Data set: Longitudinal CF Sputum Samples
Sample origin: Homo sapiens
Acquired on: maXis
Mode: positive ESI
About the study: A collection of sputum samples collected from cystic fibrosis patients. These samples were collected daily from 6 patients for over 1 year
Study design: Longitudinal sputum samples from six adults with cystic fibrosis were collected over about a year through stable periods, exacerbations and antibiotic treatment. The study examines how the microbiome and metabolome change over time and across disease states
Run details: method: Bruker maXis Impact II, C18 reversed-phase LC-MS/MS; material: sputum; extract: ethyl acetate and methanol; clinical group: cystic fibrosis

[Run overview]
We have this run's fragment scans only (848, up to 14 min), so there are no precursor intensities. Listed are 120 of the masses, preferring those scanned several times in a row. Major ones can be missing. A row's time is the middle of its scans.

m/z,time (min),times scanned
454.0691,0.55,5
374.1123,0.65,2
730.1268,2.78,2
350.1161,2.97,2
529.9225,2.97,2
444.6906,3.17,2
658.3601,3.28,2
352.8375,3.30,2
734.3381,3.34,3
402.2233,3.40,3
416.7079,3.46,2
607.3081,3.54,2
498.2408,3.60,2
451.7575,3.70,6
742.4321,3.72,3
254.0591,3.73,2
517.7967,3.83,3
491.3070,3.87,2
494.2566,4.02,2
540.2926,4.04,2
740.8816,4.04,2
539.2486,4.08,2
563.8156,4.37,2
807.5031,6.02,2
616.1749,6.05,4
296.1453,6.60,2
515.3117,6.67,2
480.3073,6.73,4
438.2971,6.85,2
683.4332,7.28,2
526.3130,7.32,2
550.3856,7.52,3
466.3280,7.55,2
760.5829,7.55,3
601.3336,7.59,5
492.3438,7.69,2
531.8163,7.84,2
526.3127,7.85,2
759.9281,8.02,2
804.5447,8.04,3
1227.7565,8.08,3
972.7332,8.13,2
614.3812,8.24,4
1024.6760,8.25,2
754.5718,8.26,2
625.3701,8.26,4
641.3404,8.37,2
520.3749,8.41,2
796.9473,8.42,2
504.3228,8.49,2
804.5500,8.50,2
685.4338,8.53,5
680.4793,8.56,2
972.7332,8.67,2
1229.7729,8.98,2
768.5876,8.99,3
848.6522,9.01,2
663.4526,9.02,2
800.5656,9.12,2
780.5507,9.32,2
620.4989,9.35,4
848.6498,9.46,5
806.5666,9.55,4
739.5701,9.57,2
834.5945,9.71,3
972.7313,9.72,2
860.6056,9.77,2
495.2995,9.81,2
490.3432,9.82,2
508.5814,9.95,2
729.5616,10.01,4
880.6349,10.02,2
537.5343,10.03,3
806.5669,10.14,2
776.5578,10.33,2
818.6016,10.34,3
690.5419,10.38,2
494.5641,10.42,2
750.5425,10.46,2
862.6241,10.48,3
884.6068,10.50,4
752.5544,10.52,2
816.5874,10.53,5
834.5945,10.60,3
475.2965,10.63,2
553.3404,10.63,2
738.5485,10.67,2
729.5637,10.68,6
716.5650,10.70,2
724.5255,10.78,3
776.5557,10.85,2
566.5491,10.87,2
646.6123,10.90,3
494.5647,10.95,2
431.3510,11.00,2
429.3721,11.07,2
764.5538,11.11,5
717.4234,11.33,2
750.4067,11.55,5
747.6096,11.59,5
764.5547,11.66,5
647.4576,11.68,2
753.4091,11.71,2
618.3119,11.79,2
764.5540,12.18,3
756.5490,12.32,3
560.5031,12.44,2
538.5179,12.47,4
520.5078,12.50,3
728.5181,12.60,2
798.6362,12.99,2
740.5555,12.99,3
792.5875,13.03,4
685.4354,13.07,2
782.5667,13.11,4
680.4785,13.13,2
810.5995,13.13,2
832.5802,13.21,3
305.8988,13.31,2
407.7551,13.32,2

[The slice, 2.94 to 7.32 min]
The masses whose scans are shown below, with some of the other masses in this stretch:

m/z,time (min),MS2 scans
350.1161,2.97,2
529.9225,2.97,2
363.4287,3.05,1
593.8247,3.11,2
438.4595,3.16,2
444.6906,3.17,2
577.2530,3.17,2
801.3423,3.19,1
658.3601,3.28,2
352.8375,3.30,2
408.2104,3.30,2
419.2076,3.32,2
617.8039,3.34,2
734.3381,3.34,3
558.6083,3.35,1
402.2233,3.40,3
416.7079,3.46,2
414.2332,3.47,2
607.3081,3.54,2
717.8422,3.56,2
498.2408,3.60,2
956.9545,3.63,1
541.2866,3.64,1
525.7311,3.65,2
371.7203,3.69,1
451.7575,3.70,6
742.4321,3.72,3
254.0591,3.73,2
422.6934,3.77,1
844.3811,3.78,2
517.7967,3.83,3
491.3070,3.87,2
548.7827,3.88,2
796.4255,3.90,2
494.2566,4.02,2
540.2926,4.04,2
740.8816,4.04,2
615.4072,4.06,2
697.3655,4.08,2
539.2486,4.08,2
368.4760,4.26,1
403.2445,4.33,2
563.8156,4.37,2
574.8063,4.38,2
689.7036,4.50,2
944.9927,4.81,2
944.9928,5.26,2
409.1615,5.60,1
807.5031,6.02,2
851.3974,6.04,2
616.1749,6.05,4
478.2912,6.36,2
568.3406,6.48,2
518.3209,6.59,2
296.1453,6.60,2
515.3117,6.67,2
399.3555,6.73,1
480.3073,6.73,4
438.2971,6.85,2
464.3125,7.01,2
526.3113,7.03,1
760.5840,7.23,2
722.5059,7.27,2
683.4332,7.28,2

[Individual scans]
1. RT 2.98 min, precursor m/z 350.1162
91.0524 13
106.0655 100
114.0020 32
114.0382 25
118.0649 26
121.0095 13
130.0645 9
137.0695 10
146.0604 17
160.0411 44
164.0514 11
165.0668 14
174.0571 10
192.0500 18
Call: Formula C16H19N3O4S, ion [M+H]+. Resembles Ampicillin (CC1(C)SC2C(NC(=O)C(N)c3ccccc3)C(=O)N2C1C(=O)O) but not peak for peak; possibly an isomer.
Annotated peaks:
  174.0571 C7H12NO2S+
  165.0668 C8H9N2O2+
  164.0514 C9H10NS+
  160.0411 C6H10NO2S+
  146.0604 C9H8NO+
  137.0695 C7H9N2O+
  130.0645 C9H8N+
  121.0095 C7H5S+
  118.0649 C8H8N+
  114.0382 C5H8NS+
  114.0020 C4H4NOS+
  106.0655 C7H8N+

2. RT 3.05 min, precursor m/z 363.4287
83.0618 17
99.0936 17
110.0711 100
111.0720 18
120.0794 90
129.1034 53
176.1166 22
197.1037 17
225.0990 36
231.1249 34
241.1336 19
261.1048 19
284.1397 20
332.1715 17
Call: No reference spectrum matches. No confident formula.

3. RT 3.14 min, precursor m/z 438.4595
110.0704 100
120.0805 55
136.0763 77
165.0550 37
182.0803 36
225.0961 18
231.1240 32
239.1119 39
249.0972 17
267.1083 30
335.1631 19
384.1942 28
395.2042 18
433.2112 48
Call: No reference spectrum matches. No confident formula. Low-mass fragments fit 136.0763 C8H10NO+, 120.0805 C8H10N+.

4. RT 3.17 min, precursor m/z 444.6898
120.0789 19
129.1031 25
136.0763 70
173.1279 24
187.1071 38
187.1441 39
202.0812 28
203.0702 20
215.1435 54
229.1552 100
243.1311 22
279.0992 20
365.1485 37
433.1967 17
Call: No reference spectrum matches. No confident formula. Low-mass fragments fit 136.0763 C8H10NO+, 129.1031 C6H13N2O+.

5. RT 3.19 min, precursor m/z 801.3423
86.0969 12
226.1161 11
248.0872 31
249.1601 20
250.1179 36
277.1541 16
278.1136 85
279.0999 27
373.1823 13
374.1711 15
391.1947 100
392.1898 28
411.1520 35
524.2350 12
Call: Likely formula C36H48N8O13 ([M+H]+, ion C36H49N8O13+).
Annotated peaks:
  277.1541 C15H21N2O3+
  250.1179 C12H16N3O3+
  249.1601 C14H21N2O2+
  86.0969 C5H12N+

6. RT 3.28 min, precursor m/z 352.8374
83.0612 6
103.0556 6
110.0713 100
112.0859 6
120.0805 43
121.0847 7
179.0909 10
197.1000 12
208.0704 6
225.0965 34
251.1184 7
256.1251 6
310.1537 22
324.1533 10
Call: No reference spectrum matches. No confident formula. Low-mass fragments fit 120.0805 C8H10N+, 83.0612 C4H7N2+.

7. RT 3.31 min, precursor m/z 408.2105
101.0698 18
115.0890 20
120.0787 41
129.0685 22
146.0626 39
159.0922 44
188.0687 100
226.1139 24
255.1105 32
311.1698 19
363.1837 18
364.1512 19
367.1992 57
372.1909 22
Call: Best ion formula, uncertain: C18H31N3NaO6+. This ion alone may not settle the call.
Annotated peaks:
  255.1105 C15H15N2O2+
  226.1139 C8H17N3NaO3+
  159.0922 C10H11N2+
  120.0787 C6H11NNa+
  101.0698 C4H9N2O+

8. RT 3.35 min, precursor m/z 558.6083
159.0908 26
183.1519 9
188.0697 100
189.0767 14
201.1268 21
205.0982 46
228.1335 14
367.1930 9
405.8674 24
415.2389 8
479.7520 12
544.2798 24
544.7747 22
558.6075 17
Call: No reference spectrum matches. No confident formula.

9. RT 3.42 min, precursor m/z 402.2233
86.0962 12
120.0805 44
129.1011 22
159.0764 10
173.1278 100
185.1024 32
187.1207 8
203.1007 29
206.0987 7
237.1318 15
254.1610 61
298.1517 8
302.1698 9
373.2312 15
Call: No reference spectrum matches. No confident formula. Low-mass fragments fit 120.0805 C8H10N+, 86.0962 C5H12N+.

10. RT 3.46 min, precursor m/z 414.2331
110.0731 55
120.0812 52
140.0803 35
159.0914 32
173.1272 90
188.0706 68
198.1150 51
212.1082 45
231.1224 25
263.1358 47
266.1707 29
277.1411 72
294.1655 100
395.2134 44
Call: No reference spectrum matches. No confident formula. Low-mass fragments fit 120.0812 C8H10N+.

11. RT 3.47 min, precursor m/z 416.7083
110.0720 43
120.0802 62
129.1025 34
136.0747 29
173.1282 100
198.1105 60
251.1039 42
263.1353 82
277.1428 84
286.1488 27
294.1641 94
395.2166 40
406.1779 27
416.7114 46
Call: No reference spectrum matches. No confident formula.

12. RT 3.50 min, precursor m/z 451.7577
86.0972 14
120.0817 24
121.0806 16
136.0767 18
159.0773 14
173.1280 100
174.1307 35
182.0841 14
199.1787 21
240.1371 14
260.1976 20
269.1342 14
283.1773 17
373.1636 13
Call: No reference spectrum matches. No confident formula. Low-mass fragments fit 86.0972 C5H12N+.

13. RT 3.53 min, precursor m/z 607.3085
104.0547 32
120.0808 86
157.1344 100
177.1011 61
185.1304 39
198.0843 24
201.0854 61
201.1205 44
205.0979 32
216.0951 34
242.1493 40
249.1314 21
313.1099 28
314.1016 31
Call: Likely formula C28H42N6O9 ([M+H]+, ion C28H43N6O9+). A better scan would help confirm this.
Annotated peaks:
  242.1493 C11H20N3O3+
  205.0979 C11H13N2O2+
  201.0854 C8H13N2O4+
  185.1304 C14H17+
  177.1011 C10H13N2O+
  157.1344 C8H17N2O+
  120.0808 C8H10N+

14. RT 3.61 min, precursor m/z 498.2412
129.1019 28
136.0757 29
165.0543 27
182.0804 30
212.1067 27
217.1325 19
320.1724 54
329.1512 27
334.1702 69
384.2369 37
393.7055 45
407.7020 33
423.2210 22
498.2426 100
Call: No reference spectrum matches. No confident formula.

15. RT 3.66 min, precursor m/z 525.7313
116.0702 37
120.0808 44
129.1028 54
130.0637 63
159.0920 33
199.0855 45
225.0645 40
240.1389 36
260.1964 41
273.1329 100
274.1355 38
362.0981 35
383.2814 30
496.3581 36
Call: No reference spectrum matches. No confident formula. Low-mass fragments fit 120.0808 C8H10N+, 116.0702 C5H10NO2+.

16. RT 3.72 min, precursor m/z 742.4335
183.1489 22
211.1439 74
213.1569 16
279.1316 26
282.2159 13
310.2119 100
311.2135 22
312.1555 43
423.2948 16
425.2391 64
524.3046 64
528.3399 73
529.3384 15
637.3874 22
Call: Likely formula C34H59N7O11 ([M+H]+, ion C34H60N7O11+).
Annotated peaks:
  637.3874 C31H53N6O8+
  310.2119 C16H28N3O3+
  282.2159 C15H28N3O2+
  211.1439 C11H19N2O2+
  183.1489 C10H19N2O+

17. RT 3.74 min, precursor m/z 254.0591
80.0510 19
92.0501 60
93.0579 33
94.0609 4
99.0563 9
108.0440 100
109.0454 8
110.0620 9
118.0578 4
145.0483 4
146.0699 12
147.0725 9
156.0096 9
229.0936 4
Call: Likely formula C10H11N3O3S ([M+H]+, ion C10H12N3O3S+). Class: Benzene and substituted derivatives.
Annotated peaks:
  156.0096 C6H6NO2S+ loss of C4H6N2O
  146.0699 C8H8N3+
  108.0440 C6H6NO+
  99.0563 C4H7N2O+
  92.0501 C6H6N+

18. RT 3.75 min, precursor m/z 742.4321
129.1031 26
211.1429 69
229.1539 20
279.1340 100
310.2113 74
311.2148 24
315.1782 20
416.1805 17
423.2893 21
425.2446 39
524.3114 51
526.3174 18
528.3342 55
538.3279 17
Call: Likely formula C34H59N7O11 ([M+H]+, ion C34H60N7O11+). A better scan would help confirm this.
Annotated peaks:
  425.2446 C18H37N2O9+
  310.2113 C16H28N3O3+
  229.1539 C11H21N2O3+
  211.1429 C11H19N2O2+
  129.1031 C6H13N2O+

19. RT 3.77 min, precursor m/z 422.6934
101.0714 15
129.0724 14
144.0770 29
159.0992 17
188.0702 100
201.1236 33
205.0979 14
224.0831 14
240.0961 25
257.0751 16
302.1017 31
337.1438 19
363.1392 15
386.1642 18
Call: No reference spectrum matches. No confident formula. Low-mass fragments fit 101.0714 C4H9N2O+.

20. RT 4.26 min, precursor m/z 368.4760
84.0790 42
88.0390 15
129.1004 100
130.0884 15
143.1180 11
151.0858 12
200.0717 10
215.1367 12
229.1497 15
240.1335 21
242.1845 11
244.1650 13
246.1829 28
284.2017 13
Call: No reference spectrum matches. No confident formula. Low-mass fragments fit 88.0390 C3H6NO2+.

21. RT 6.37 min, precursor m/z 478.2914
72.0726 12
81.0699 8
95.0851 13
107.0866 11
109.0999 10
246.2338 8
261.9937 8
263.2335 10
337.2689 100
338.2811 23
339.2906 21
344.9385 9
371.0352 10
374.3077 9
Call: Fragments are those of a lysophosphatidylethanolamine. Mass fits LPE 18:2, C23H44NO7P, as [M+H]+. Double-bond position and branching are not determined.
Annotated peaks:
  339.2906 C21H39O3+
  338.2811 C17H41NO3P+
  109.0999 C8H13+
  107.0866 C8H11+
  95.0851 C7H11+
  81.0699 C6H9+

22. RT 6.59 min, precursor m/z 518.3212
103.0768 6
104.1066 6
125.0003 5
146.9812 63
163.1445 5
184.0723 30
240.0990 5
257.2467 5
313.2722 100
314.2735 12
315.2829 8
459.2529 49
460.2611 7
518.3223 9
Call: [M+Na]+ of LPC 16:0, C24H50NO7P.
Annotated peaks:
  518.3223 C24H50NNaO7P+ (precursor)
  313.2722 C19H37O3+
  257.2467 C16H33O2+
  146.9812 C2H5NaO4P+
  104.1066 C5H14NO+

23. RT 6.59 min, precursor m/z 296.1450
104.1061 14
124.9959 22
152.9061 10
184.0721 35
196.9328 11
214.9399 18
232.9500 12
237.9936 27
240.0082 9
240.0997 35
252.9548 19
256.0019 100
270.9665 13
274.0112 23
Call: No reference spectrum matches. No confident formula. Low-mass fragments fit 104.1061 C5H14NO+.

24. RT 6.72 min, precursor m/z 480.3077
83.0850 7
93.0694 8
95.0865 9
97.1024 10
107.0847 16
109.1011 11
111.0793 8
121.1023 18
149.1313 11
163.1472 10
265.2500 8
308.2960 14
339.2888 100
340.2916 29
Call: Lipid: LPE 18:1 (C23H46NO7P, [M+H]+).
Annotated peaks:
  339.2888 C21H39O3+
  308.2960 C20H38NO+
  265.2500 C18H33O+
  163.1472 C12H19+
  149.1313 C11H17+
  121.1023 C9H13+
  111.0793 C7H11O+
  109.1011 C8H13+
  107.0847 C8H11+
  97.1024 C7H13+
  95.0865 C7H11+
  93.0694 C7H9+
  83.0850 C6H11+

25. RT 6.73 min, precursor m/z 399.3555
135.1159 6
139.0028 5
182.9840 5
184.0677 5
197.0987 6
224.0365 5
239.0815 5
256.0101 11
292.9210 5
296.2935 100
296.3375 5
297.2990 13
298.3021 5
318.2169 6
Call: Likely pendecamaine, CCCCCCCCCCCCCCCC(=O)NCCC[N+](C)(C)CC(=O)[O-] or a close isomer (C23H46N2O3, [M+H]+). A better scan would help confirm this.
Annotated peaks:
  296.2935 C19H38NO+
  135.1159 C10H15+

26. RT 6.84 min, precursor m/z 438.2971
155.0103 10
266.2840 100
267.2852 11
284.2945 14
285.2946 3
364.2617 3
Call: C21H44NO6P, [M+H]+: LPE O-16:1 or an isomer (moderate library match). The chain is known only by its carbons and double bonds. Compound class: ether lysophosphatidylethanolamine.
Annotated peaks:
  364.2617 C18H39NO4P+ loss of C3H6O2
  284.2945 C18H38NO+
  266.2840 C18H36N+
  155.0103 C3H8O5P+

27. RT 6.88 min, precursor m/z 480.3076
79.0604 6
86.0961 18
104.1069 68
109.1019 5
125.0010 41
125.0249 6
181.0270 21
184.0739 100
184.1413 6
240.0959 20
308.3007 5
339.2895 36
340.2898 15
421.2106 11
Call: The ion is C23H47NO7P+. Class: Glycerophospholipids.
Annotated peaks:
  339.2895 C21H39O3+
  109.1019 C8H13+
  104.1069 C5H14NO+
  86.0961 C5H12N+

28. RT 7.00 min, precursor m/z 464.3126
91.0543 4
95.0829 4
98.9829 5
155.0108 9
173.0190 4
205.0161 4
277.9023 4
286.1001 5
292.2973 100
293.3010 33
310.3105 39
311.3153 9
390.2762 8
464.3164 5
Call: Likely formula C23H46NO6P ([M+H]+, ion C23H47NO6P+). Class: Glycerophospholipids.
Annotated peaks:
  464.3164 C23H47NO6P+ (precursor)
  390.2762 C20H41NO4P+ loss of C3H6O2
  310.3105 C20H40NO+
  292.2973 C20H38N+
  98.9829 H4O4P+
Chance of each structure for C23H46NO6P [M+H]+:
  CCCCCC=CCC=CCCCCCCCCNCCOP(=O)(O)OCC(O)CO (in silico): 0.14
  none of these: 0.86

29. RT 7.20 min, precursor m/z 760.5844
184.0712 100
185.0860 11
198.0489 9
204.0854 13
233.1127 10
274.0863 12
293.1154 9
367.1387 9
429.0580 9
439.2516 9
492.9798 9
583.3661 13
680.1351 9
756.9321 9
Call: PC 34:1, C42H82NO8P, [M+H]+; phosphatidylcholine by its class-specific fragments.
Annotated peaks:
  204.0854 C8H14NO5+

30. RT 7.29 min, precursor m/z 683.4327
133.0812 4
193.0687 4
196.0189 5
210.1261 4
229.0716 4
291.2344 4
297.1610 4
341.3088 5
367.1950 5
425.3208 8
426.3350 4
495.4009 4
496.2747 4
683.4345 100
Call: Best ion formula, uncertain: C35H64NaO11+. This ion alone may not settle the call.

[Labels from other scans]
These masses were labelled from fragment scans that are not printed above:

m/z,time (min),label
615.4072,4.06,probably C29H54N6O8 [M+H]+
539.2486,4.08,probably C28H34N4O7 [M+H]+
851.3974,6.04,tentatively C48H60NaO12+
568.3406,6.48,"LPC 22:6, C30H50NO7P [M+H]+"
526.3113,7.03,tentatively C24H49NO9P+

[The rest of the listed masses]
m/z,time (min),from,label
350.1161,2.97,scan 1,"tentatively Ampicillin or an isomer, C16H19N3O4S [M+H]+"
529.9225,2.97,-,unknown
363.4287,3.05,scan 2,unknown
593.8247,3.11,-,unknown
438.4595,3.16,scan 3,unknown
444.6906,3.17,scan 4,unknown
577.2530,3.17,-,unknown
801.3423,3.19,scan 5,probably C36H48N8O13 [M+H]+
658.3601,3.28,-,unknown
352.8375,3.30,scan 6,unknown
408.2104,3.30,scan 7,tentatively C18H31N3NaO6+
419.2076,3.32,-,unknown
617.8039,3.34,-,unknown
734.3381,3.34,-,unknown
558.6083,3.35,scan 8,unknown
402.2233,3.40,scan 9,unknown
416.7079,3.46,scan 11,unknown
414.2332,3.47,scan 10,unknown
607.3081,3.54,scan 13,probably C28H42N6O9 [M+H]+
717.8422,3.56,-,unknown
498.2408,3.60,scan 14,unknown
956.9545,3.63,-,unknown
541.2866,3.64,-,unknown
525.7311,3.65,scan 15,unknown
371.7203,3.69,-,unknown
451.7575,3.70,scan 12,unknown
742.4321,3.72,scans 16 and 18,probably C34H59N7O11 [M+H]+
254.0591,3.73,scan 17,probably C10H11N3O3S [M+H]+
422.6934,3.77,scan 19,unknown
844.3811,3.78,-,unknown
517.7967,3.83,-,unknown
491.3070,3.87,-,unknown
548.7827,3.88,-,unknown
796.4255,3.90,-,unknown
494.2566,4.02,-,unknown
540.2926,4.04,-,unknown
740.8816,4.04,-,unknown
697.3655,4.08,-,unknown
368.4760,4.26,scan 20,unknown
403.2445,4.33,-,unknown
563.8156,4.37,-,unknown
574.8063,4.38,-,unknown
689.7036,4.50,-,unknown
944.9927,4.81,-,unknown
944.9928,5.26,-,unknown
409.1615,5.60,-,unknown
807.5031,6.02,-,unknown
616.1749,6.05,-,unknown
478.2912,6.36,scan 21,"LPE 18:2, C23H44NO7P [M+H]+"
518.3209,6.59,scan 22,"LPC 16:0, C24H50NO7P [M+Na]+"
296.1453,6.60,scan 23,unknown
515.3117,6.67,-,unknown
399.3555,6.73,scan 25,"likely pendecamaine or an isomer, C23H46N2O3 [M+H]+, usually a lab contaminant"
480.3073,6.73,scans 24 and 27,"LPE 18:1, C23H46NO7P [M+H]+"
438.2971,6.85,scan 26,"tentatively LPE O-16:1 or an isomer, C21H44NO6P [M+H]+"
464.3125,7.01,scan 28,probably C23H46NO6P [M+H]+
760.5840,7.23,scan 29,"PC 34:1, C42H82NO8P [M+H]+"
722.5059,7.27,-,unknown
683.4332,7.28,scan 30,tentatively C35H64NaO11+